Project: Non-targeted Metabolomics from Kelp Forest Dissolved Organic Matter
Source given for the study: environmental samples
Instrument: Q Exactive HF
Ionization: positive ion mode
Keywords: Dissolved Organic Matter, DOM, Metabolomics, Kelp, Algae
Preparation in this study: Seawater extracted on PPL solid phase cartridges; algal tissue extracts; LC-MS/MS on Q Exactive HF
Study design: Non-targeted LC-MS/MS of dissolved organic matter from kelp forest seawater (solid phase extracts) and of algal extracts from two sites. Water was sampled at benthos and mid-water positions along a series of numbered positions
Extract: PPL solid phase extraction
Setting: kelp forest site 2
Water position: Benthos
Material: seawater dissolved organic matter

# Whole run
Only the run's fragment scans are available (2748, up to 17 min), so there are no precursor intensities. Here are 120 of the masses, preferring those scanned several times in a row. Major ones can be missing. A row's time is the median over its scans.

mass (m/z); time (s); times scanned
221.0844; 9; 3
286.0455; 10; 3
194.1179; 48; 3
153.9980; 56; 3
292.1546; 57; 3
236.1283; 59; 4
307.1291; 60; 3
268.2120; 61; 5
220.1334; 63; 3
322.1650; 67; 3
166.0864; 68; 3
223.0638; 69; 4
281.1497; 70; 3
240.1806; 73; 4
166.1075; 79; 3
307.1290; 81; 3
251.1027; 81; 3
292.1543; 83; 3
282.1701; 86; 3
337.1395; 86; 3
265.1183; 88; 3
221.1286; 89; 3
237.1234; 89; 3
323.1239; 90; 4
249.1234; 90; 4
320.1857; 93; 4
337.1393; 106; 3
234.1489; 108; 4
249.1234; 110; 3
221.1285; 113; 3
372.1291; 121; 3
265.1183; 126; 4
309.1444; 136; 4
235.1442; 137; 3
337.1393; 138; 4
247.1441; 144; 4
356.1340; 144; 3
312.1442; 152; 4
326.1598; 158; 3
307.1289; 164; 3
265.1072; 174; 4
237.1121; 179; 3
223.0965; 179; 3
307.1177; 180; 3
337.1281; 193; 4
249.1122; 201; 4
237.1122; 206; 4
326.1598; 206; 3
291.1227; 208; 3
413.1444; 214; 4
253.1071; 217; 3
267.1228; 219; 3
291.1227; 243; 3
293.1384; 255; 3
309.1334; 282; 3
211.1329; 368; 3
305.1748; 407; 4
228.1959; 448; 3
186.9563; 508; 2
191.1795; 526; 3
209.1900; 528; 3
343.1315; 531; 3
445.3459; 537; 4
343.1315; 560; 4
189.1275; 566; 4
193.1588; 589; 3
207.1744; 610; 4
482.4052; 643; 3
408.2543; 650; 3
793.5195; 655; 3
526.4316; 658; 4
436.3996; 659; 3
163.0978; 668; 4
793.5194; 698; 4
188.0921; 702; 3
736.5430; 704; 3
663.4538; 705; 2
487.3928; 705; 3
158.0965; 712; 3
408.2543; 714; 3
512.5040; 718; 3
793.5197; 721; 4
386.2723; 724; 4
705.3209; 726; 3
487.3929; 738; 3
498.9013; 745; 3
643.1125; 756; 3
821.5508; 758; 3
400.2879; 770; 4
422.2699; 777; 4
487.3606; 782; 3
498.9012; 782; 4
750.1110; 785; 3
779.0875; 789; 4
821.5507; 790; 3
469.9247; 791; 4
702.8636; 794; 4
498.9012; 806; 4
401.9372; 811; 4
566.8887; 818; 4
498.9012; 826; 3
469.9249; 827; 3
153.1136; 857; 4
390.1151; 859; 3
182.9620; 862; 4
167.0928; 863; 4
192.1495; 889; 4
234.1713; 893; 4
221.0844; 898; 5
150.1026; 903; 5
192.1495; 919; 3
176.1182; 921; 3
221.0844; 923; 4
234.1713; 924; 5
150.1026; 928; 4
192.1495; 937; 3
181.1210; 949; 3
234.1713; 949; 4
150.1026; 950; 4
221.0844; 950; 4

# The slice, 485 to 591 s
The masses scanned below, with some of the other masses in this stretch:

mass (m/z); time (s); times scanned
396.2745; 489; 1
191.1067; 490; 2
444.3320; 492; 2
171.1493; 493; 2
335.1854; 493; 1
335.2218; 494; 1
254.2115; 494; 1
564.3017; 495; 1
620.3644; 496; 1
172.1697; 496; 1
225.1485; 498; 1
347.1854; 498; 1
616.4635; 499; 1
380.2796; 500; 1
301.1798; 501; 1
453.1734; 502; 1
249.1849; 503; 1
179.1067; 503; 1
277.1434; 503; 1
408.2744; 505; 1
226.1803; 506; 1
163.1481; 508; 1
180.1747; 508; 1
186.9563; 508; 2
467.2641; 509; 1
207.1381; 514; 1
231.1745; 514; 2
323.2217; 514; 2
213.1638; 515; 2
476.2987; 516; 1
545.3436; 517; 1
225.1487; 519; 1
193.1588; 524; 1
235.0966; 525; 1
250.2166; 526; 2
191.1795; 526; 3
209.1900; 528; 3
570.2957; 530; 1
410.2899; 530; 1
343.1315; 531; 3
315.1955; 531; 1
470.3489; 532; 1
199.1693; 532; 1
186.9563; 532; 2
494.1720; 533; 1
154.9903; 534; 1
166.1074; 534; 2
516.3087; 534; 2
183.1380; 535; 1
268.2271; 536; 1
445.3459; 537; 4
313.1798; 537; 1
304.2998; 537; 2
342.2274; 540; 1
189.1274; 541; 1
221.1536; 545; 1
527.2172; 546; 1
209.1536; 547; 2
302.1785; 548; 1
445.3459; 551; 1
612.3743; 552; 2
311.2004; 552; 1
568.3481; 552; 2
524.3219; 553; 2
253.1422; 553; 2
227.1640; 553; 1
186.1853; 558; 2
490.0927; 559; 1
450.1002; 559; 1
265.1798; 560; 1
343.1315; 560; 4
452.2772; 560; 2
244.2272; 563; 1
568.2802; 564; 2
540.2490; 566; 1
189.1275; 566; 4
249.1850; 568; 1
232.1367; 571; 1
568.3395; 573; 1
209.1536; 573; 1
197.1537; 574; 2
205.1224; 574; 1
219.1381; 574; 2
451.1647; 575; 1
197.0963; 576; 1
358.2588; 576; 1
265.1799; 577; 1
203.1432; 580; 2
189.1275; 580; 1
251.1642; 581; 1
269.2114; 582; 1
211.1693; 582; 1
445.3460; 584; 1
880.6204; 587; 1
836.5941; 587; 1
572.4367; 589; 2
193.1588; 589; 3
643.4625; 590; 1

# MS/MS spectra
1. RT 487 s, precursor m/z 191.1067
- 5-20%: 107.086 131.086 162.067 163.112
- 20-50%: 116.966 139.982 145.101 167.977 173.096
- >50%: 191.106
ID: Ion formula C12H15O2+; adduct and structure open.
Chance of each structure for C12H14O2 [M+H]+: Ligustilide, CCCC=C1OC(=O)C2=C1CCC=C2: 0.14; none of these: 0.86
Assigned peaks: 107.086: C8H11+ loss of C4H4O2; 131.086: C10H11+ loss of C2H4O2; 145.101: C11H13+ loss of CH2O2; 162.067: C10H10O2+•; 163.112: C11H15O+ loss of CO; 173.096: C12H13O+ loss of H2O; 191.106: C12H15O2+ (precursor)

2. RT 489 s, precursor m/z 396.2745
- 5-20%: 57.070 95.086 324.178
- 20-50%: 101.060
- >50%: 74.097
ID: Ion formula C22H38NO5+; adduct and structure open.
Assigned peaks: 57.070: C4H9+; 74.097: C4H12N+; 95.086: C7H11+; 101.060: C5H9O2+

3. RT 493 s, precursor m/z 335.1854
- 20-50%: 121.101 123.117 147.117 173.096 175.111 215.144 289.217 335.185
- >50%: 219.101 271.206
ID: Ion formula C19H27O5+; adduct and structure open. This scan alone may not settle the call.
Assigned peaks: 121.101: C9H13+; 123.117: C9H15+; 147.117: C11H15+; 173.096: C12H13O+; 175.111: C12H15O+; 215.144: C15H19O+; 219.101: C13H15O3+; 335.185: C19H27O5+ (precursor)

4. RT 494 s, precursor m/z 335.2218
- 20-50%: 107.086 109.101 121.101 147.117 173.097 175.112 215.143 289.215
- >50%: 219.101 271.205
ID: Ion C20H31O4+, likely [M+H]+ of C20H30O4; structure open.
Assigned peaks: 107.086: C8H11+; 109.101: C8H13+; 121.101: C9H13+; 147.117: C11H15+; 173.097: C12H13O+; 175.112: C12H15O+; 215.143: C15H19O+; 219.101: C13H15O3+

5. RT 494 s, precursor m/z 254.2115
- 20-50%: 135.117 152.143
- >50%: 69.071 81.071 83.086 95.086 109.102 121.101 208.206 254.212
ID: Ion formula C15H28NO2+; adduct and structure open.
Assigned peaks: 69.071: C5H9+; 81.071: C6H9+; 83.086: C6H11+; 95.086: C7H11+; 109.102: C8H13+; 121.101: C9H13+; 135.117: C10H15+; 152.143: C10H18N+; 208.206: C14H26N+ loss of CH2O2; 254.212: C15H28NO2+ (precursor)

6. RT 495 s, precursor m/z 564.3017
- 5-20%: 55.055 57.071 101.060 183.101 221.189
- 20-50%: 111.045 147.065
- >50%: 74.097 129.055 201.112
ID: Tentative composition C26H46NO12+.
Assigned peaks: 55.055: C4H7+; 57.071: C4H9+; 101.060: C5H9O2+; 111.045: C6H7O2+; 129.055: C6H9O3+; 147.065: C6H11O4+; 183.101: C10H15O3+; 201.112: C10H17O4+

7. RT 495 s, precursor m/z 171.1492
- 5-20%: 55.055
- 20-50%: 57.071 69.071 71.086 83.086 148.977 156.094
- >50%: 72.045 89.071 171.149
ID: [M+H]+ of C9H18N2O; best candidate, uncertain: 3-Cyclohexyl-1,1-dimethylurea, CN(C)C(=O)NC1CCCCC1.
Chance of each structure for C9H18N2O [M+H]+: 3-Cyclohexyl-1,1-dimethylurea, CN(C)C(=O)NC1CCCCC1: 0.52; none of these: 0.48
Assigned peaks: 55.055: C4H7+; 57.071: C4H9+; 69.071: C5H9+; 71.086: C5H11+; 72.045: C3H6NO+ loss of C6H13N; 83.086: C6H11+ loss of C3H8N2O; 89.071: C3H9N2O+ loss of C6H10; 171.149: C9H19N2O+ (precursor)

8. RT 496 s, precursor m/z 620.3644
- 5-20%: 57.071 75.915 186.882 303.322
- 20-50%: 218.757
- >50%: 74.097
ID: Ranked ion formulas (unconfirmed): C30H54NO12+, score 0.11. Low-mass fragments fit 74.097 C4H12N+.

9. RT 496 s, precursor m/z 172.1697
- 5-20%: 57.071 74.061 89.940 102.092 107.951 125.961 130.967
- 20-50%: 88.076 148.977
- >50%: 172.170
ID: Ion C10H22NO+, likely [M+H]+ of C10H21NO; structure open.
Chance of each structure for C10H21NO [M+H]+: Decanamide, CCCCCCCCCC(N)=O: 0.42; none of these: 0.58
Assigned peaks: 57.071: C4H9+; 74.061: C3H8NO+ loss of C7H14; 88.076: C4H10NO+ loss of C6H12; 102.092: C5H12NO+ loss of C5H10; 172.170: C10H22NO+ (precursor)

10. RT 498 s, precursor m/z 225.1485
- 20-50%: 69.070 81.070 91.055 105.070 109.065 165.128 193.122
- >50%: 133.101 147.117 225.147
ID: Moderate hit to Methyl jasmonate, C(=CCC1C(=O)CCC1CC(=O)OC)CC; C13H20O3 as [M+H]+. The formula is firmer than the structure. Class: Lipids and lipid-like molecules > Fatty Acyls.
Assigned peaks: 69.070: C5H9+; 81.070: C6H9+; 91.055: C7H7+; 105.070: C8H9+; 109.065: C7H9O+; 133.101: C10H13+ loss of C3H8O3; 147.117: C11H15+ loss of C2H6O3; 165.128: C11H17O+ loss of C2H4O2; 193.122: C12H17O2+ loss of CH4O; 225.147: C13H21O3+ (precursor)

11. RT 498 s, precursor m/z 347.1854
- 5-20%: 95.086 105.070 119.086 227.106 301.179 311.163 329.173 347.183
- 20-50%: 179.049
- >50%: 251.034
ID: Ion formula C20H27O5+; adduct and structure open. Some main peaks are unassigned, so the spectrum may be mixed.

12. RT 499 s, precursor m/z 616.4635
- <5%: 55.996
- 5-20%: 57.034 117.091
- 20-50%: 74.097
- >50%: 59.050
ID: Ion formula C30H66NO11+; adduct and structure open. Class: Organooxygen compounds.
Assigned peaks: 57.034: C3H5O+; 59.050: C3H7O+; 117.091: C6H13O2+

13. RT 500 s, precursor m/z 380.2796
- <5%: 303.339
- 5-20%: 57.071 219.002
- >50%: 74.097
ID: Ion formula C22H38NO4+; adduct and structure open.
Assigned peaks: 57.071: C4H9+; 74.097: C4H12N+

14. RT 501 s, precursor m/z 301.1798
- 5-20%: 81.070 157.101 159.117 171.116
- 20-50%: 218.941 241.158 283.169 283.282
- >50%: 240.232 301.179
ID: Tentative composition C19H25O3+.

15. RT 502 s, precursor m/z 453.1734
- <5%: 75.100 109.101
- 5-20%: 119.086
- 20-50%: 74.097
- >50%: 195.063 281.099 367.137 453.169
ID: Low-mass fragments fit 119.086 C9H11+, 74.097 C4H12N+.

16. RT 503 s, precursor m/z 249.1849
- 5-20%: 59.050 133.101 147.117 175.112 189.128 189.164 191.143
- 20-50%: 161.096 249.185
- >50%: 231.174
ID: Ion C16H25O2+, likely [M+H]+ of C16H24O2; structure open.
Assigned peaks: 59.050: C3H7O+; 133.101: C10H13+; 147.117: C11H15+; 161.096: C11H13O+ loss of C5H12O; 175.112: C12H15O+ loss of C4H10O; 189.128: C13H17O+ loss of C3H8O; 189.164: C14H21+ loss of C2H4O2; 191.143: C13H19O+ loss of C3H6O; 231.174: C16H23O+ loss of H2O; 249.185: C16H25O2+ (precursor)

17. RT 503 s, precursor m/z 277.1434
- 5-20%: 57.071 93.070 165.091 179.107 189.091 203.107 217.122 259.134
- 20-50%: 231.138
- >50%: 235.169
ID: Ion formula C16H21O4+; adduct and structure open.

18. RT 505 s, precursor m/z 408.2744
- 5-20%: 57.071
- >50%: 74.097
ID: Ranked ion formulas (unconfirmed): C23H38NO5+, score 0.49. Low-mass fragments fit 74.097 C4H12N+.

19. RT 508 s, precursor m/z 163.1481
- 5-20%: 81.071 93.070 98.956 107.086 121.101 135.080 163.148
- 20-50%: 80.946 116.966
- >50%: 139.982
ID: Ion formula C12H19+; adduct and structure open. May be an in-source fragment. Some main peaks are unassigned, so the spectrum may be mixed.

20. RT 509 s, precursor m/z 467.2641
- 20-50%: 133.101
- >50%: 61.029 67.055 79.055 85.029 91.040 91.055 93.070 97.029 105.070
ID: Probably MGMG 16:4, C25H40O9, as [M+H-H2O]+.
Assigned peaks: 61.029: C2H5O2+; 67.055: C5H7+; 79.055: C6H7+; 85.029: C4H5O2+; 91.040: C3H7O3+; 91.055: C7H7+; 93.070: C7H9+; 97.029: C5H5O2+; 105.070: C8H9+; 133.101: C10H13+

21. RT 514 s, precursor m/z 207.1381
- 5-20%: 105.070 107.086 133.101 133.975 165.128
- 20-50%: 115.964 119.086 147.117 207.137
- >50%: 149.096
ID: Ion C13H19O2+, likely [M+H]+ of C13H18O2; structure open.
Chance of each structure for C13H18O2 [M+H]+: 4-Oxo-b-ionone, CC(=O)C=CC1=C(C)C(=O)CCC1(C)C: 0.07; CC1=CCC2(O1)C(C)=CC(=O)CC2(C)C: 0.06; 3,5,5-trimethyl-4-[(E)-3-oxobut-1-enyl]cyclohex-3-en-1-one, CC(=O)C=CC1=C(C)CC(=O)CC1(C)C: 0.05; none of these: 0.82
Assigned peaks: 105.070: C8H9+; 107.086: C8H11+; 119.086: C9H11+ loss of C4H8O2; 133.101: C10H13+ loss of C3H6O2; 147.117: C11H15+ loss of C2H4O2; 149.096: C10H13O+ loss of C3H6O; 165.128: C11H17O+ loss of C2H2O; 207.137: C13H19O2+ (precursor)

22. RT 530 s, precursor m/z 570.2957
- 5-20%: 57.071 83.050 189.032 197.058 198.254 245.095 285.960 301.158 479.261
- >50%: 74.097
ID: Low-mass fragments fit 83.050 C5H7O+, 74.097 C4H12N+.

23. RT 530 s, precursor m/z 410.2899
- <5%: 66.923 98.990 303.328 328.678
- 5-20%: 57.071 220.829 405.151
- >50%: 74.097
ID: Tentative composition C23H40NO5+. This spectrum alone may not be enough to confirm it.
Assigned peaks: 57.071: C4H9+; 74.097: C4H12N+

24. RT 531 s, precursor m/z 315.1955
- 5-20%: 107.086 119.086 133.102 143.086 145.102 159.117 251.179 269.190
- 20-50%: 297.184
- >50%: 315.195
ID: Ion formula C20H27O3+; adduct and structure open.
Assigned peaks: 107.086: C8H11+; 119.086: C9H11+; 133.102: C10H13+; 143.086: C11H11+; 145.102: C11H13+; 159.117: C12H15+; 251.179: C19H23+ loss of CH2O2 + H2O; 315.195: C20H27O3+ (precursor)

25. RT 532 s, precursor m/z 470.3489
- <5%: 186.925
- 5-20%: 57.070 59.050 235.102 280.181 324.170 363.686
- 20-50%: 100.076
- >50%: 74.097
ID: Ranked ion formulas (unconfirmed): C26H48NO6+, score 0.12. Low-mass fragments fit 100.076 C5H10NO+, 74.097 C4H12N+, 57.070 C4H9+.

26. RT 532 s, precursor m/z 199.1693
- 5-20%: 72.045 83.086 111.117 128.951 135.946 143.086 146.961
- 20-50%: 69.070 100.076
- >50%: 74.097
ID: Ion formula C12H23O2+; adduct and structure open. Some main peaks are unassigned, so the spectrum may be mixed.

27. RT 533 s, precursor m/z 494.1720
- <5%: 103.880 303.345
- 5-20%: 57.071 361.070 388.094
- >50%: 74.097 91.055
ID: Ranked ion formulas (unconfirmed): C30H28N3S2+, score 0.14. Low-mass fragments fit 91.055 C7H7+, 74.097 C4H12N+. Often a marker: 91.055 (benzyl or tropylium); isomers are possible.

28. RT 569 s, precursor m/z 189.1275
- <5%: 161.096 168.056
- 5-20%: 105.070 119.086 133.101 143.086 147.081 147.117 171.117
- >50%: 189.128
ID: Ion formula C13H17O+; adduct and structure open.
Assigned peaks: 105.070: C8H9+ loss of C5H8O; 119.086: C9H11+ loss of C4H6O; 133.101: C10H13+ loss of C3H4O; 143.086: C11H11+ loss of C2H6O; 147.081: C10H11O+ loss of C3H6; 147.117: C11H15+ loss of C2H2O; 161.096: C11H13O+ loss of C2H4; 171.117: C13H15+ loss of H2O; 189.128: C13H17O+ (precursor)

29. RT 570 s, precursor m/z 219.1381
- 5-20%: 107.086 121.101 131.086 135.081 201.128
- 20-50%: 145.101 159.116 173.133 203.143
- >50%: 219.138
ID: Ion formula C14H19O2+; adduct and structure open.
Assigned peaks: 107.086: C8H11+; 121.101: C9H13+ loss of C5H6O2; 131.086: C10H11+ loss of C4H8O2; 135.081: C9H11O+ loss of C5H8O; 145.101: C11H13+ loss of C3H6O2; 159.116: C12H15+ loss of C2H4O2; 173.133: C13H17+ loss of CH2O2; 201.128: C14H17O+ loss of H2O; 219.138: C14H19O2+ (precursor)

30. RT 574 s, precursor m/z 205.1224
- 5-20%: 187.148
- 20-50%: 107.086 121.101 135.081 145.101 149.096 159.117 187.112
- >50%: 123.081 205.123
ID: Ion formula C13H17O2+; adduct and structure open.
Assigned peaks: 107.086: C8H11+ loss of C5H6O2; 121.101: C9H13+ loss of C4H4O2; 123.081: C8H11O+ loss of C5H6O; 135.081: C9H11O+ loss of C4H6O; 145.101: C11H13+ loss of C2H4O2; 149.096: C10H13O+ loss of C3H4O; 159.117: C12H15+ loss of CH2O2; 187.112: C13H15O+ loss of H2O; 205.123: C13H17O2+ (precursor)

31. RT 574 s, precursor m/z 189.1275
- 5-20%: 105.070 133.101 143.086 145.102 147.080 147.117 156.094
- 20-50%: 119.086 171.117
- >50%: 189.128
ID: Ion formula C13H17O+; adduct and structure open.
Assigned peaks: 105.070: C8H9+ loss of C5H8O; 119.086: C9H11+ loss of C4H6O; 133.101: C10H13+ loss of C3H4O; 143.086: C11H11+ loss of C2H6O; 145.102: C11H13+ loss of C2H4O; 147.080: C10H11O+ loss of C3H6; 147.117: C11H15+ loss of C2H2O; 156.094: C12H12+•; 171.117: C13H15+ loss of H2O; 189.128: C13H17O+ (precursor)

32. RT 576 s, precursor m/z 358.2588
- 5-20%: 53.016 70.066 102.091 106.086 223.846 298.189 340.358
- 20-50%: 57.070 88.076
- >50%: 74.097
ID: Tentative composition C19H36NO5+.
Assigned peaks: 57.070: C4H9+; 70.066: C4H8N+; 74.097: C4H12N+; 88.076: C4H10NO+; 102.091: C5H12NO+; 106.086: C4H12NO2+

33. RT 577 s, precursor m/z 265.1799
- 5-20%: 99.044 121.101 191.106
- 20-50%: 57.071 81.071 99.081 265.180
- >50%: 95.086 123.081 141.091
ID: Ion formula C16H25O3+; adduct and structure open.
Assigned peaks: 57.071: C4H9+; 81.071: C6H9+; 95.086: C7H11+; 99.044: C5H7O2+; 99.081: C6H11O+; 121.101: C9H13+; 123.081: C8H11O+; 141.091: C8H13O2+; 191.106: C12H15O2+ loss of C4H10O; 265.180: C16H25O3+ (precursor)

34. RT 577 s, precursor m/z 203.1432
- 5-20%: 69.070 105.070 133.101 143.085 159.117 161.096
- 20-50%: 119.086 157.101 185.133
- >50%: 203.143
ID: Ion formula C14H19O+; adduct and structure open.
Assigned peaks: 69.070: C5H9+; 105.070: C8H9+ loss of C6H10O; 119.086: C9H11+ loss of C5H8O; 133.101: C10H13+ loss of C4H6O; 143.085: C11H11+ loss of C3H8O; 157.101: C12H13+ loss of C2H6O; 159.117: C12H15+ loss of C2H4O; 161.096: C11H13O+ loss of C3H6; 185.133: C14H17+ loss of H2O; 203.143: C14H19O+ (precursor)

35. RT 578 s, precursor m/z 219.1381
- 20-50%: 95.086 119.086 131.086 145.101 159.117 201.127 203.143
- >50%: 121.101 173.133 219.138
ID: Ion formula C14H19O2+; adduct and structure open.
Assigned peaks: 95.086: C7H11+; 119.086: C9H11+; 121.101: C9H13+ loss of C5H6O2; 131.086: C10H11+ loss of C4H8O2; 145.101: C11H13+ loss of C3H6O2; 159.117: C12H15+ loss of C2H4O2; 173.133: C13H17+ loss of CH2O2; 201.127: C14H17O+ loss of H2O; 219.138: C14H19O2+ (precursor)

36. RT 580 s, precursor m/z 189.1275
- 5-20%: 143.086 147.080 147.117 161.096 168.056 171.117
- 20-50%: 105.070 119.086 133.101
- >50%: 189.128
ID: Ion formula C13H17O+; adduct and structure open.
Assigned peaks: 105.070: C8H9+ loss of C5H8O; 119.086: C9H11+ loss of C4H6O; 133.101: C10H13+ loss of C3H4O; 143.086: C11H11+ loss of C2H6O; 147.080: C10H11O+ loss of C3H6; 147.117: C11H15+ loss of C2H2O; 161.096: C11H13O+ loss of C2H4; 171.117: C13H15+ loss of H2O; 189.128: C13H17O+ (precursor)

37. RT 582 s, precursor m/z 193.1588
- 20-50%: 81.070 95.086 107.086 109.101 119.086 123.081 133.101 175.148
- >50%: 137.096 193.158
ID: Ion formula C13H21O+; adduct and structure open.
Chance of each structure: Ionone, CC(=O)C=CC1C(C)=CCCC1(C)C as [M+H]+: 0.08; 2-(3-hydroxy-3-methylbutyl)-4,4-dimethylcyclohex-2-en-1-one, CC(C)(O)CCC1=CC(C)(C)CCC1=O as [M+H-H2O]+: 0.04; 2-butyl-4,4-dimethyl-6-methylidenecyclohex-2-en-1-one, C=C1CC(C)(C)C=C(CCCC)C1=O as [M+H]+: 0.03; none of these: 0.85
Assigned peaks: 81.070: C6H9+; 95.086: C7H11+ loss of C6H10O; 107.086: C8H11+ loss of C5H10O; 109.101: C8H13+ loss of C5H8O; 119.086: C9H11+ loss of C4H10O; 123.081: C8H11O+ loss of C5H10; 133.101: C10H13+ loss of C3H8O; 137.096: C9H13O+ loss of C4H8; 175.148: C13H19+ loss of H2O; 193.158: C13H21O+ (precursor)

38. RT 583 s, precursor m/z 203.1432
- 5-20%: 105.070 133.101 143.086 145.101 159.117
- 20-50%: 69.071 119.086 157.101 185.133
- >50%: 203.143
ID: Ion formula C14H19O+; adduct and structure open.
Assigned peaks: 69.071: C5H9+; 105.070: C8H9+ loss of C6H10O; 119.086: C9H11+ loss of C5H8O; 133.101: C10H13+ loss of C4H6O; 143.086: C11H11+ loss of C3H8O; 145.101: C11H13+ loss of C3H6O; 157.101: C12H13+ loss of C2H6O; 159.117: C12H15+ loss of C2H4O; 185.133: C14H17+ loss of H2O; 203.143: C14H19O+ (precursor)

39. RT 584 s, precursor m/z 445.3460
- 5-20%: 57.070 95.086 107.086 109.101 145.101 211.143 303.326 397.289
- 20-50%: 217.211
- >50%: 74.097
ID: Low-mass fragments fit 109.101 C8H13+, 107.086 C8H11+, 95.086 C7H11+, 74.097 C4H12N+, 57.070 C4H9+.

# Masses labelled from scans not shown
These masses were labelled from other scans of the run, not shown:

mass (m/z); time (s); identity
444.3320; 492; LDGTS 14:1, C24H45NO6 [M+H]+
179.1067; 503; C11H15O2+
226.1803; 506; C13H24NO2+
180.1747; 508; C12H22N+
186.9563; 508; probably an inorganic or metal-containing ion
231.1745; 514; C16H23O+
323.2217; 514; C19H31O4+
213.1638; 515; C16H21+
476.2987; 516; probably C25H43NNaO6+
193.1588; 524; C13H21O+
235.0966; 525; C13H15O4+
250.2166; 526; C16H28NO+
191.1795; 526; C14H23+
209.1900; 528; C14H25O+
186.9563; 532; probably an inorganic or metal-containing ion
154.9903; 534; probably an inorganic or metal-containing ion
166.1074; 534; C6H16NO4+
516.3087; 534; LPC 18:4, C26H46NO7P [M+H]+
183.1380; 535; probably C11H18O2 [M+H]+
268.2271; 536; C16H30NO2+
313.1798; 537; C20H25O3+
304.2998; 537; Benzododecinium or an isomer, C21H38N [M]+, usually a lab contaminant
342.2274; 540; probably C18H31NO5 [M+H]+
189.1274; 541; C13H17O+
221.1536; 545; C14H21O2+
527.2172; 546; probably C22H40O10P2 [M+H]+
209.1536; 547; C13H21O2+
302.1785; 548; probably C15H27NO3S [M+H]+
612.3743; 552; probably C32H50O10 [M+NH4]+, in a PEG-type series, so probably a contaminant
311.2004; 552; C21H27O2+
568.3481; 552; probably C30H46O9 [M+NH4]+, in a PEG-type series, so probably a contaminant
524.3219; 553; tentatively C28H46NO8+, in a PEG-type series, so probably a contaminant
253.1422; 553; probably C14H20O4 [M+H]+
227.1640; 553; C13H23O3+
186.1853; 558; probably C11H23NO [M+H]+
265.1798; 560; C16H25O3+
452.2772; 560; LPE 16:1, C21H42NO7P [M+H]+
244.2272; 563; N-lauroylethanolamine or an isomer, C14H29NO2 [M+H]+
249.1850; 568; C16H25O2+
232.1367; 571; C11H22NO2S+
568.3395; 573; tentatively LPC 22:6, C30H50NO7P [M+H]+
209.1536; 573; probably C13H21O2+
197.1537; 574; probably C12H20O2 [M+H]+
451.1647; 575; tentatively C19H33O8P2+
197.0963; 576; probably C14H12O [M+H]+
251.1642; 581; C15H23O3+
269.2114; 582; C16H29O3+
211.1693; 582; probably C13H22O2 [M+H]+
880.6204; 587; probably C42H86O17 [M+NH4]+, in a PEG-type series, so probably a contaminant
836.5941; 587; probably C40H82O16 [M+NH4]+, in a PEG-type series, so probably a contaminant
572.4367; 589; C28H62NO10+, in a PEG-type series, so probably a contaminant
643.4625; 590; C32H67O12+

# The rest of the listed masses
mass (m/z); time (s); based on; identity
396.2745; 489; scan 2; C22H38NO5+
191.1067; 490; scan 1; C12H15O2+
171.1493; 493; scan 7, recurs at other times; tentatively 3-Cyclohexyl-1,1-dimethylurea, C9H18N2O [M+H]+ (perhaps background, or a peak's tail)
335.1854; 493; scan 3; probably C19H27O5+
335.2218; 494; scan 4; probably C20H30O4 [M+H]+
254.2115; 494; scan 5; C15H28NO2+
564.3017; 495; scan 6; tentatively C26H46NO12+
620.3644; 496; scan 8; unlabelled
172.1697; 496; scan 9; probably C10H21NO [M+H]+
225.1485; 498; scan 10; tentatively Methyl jasmonate or an isomer, C13H20O3 [M+H]+
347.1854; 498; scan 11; probably C20H27O5+ (the spectrum may be mixed)
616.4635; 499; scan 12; C30H66NO11+
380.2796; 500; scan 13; C22H38NO4+
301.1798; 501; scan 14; tentatively C19H25O3+
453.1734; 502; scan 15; unlabelled
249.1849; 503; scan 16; probably C16H24O2 [M+H]+
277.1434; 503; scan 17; probably C16H21O4+
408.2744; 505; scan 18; unlabelled
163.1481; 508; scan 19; probably C12H19+ (the spectrum may be mixed)
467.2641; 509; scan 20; likely MGMG 16:4, C25H40O9 [M+H-H2O]+
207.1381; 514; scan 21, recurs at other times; probably C13H18O2 [M+H]+ (perhaps background, or a peak's tail)
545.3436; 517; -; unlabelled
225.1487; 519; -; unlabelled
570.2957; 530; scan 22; unlabelled
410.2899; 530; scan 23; tentatively C23H40NO5+
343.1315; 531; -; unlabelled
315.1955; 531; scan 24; C20H27O3+
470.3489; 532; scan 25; unlabelled
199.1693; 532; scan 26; probably C12H23O2+ (the spectrum may be mixed)
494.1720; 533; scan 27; unlabelled
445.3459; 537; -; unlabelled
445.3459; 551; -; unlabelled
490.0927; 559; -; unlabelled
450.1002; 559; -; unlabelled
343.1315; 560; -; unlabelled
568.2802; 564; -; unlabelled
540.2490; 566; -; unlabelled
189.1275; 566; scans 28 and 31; C13H17O+
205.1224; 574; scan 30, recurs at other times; C13H17O2+ (perhaps background, or a peak's tail)
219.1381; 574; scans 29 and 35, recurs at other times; C14H19O2+ (perhaps background, or a peak's tail)
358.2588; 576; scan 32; tentatively C19H36NO5+
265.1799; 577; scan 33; C16H25O3+
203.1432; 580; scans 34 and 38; C14H19O+
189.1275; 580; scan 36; C13H17O+
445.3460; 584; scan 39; unlabelled
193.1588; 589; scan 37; C13H21O+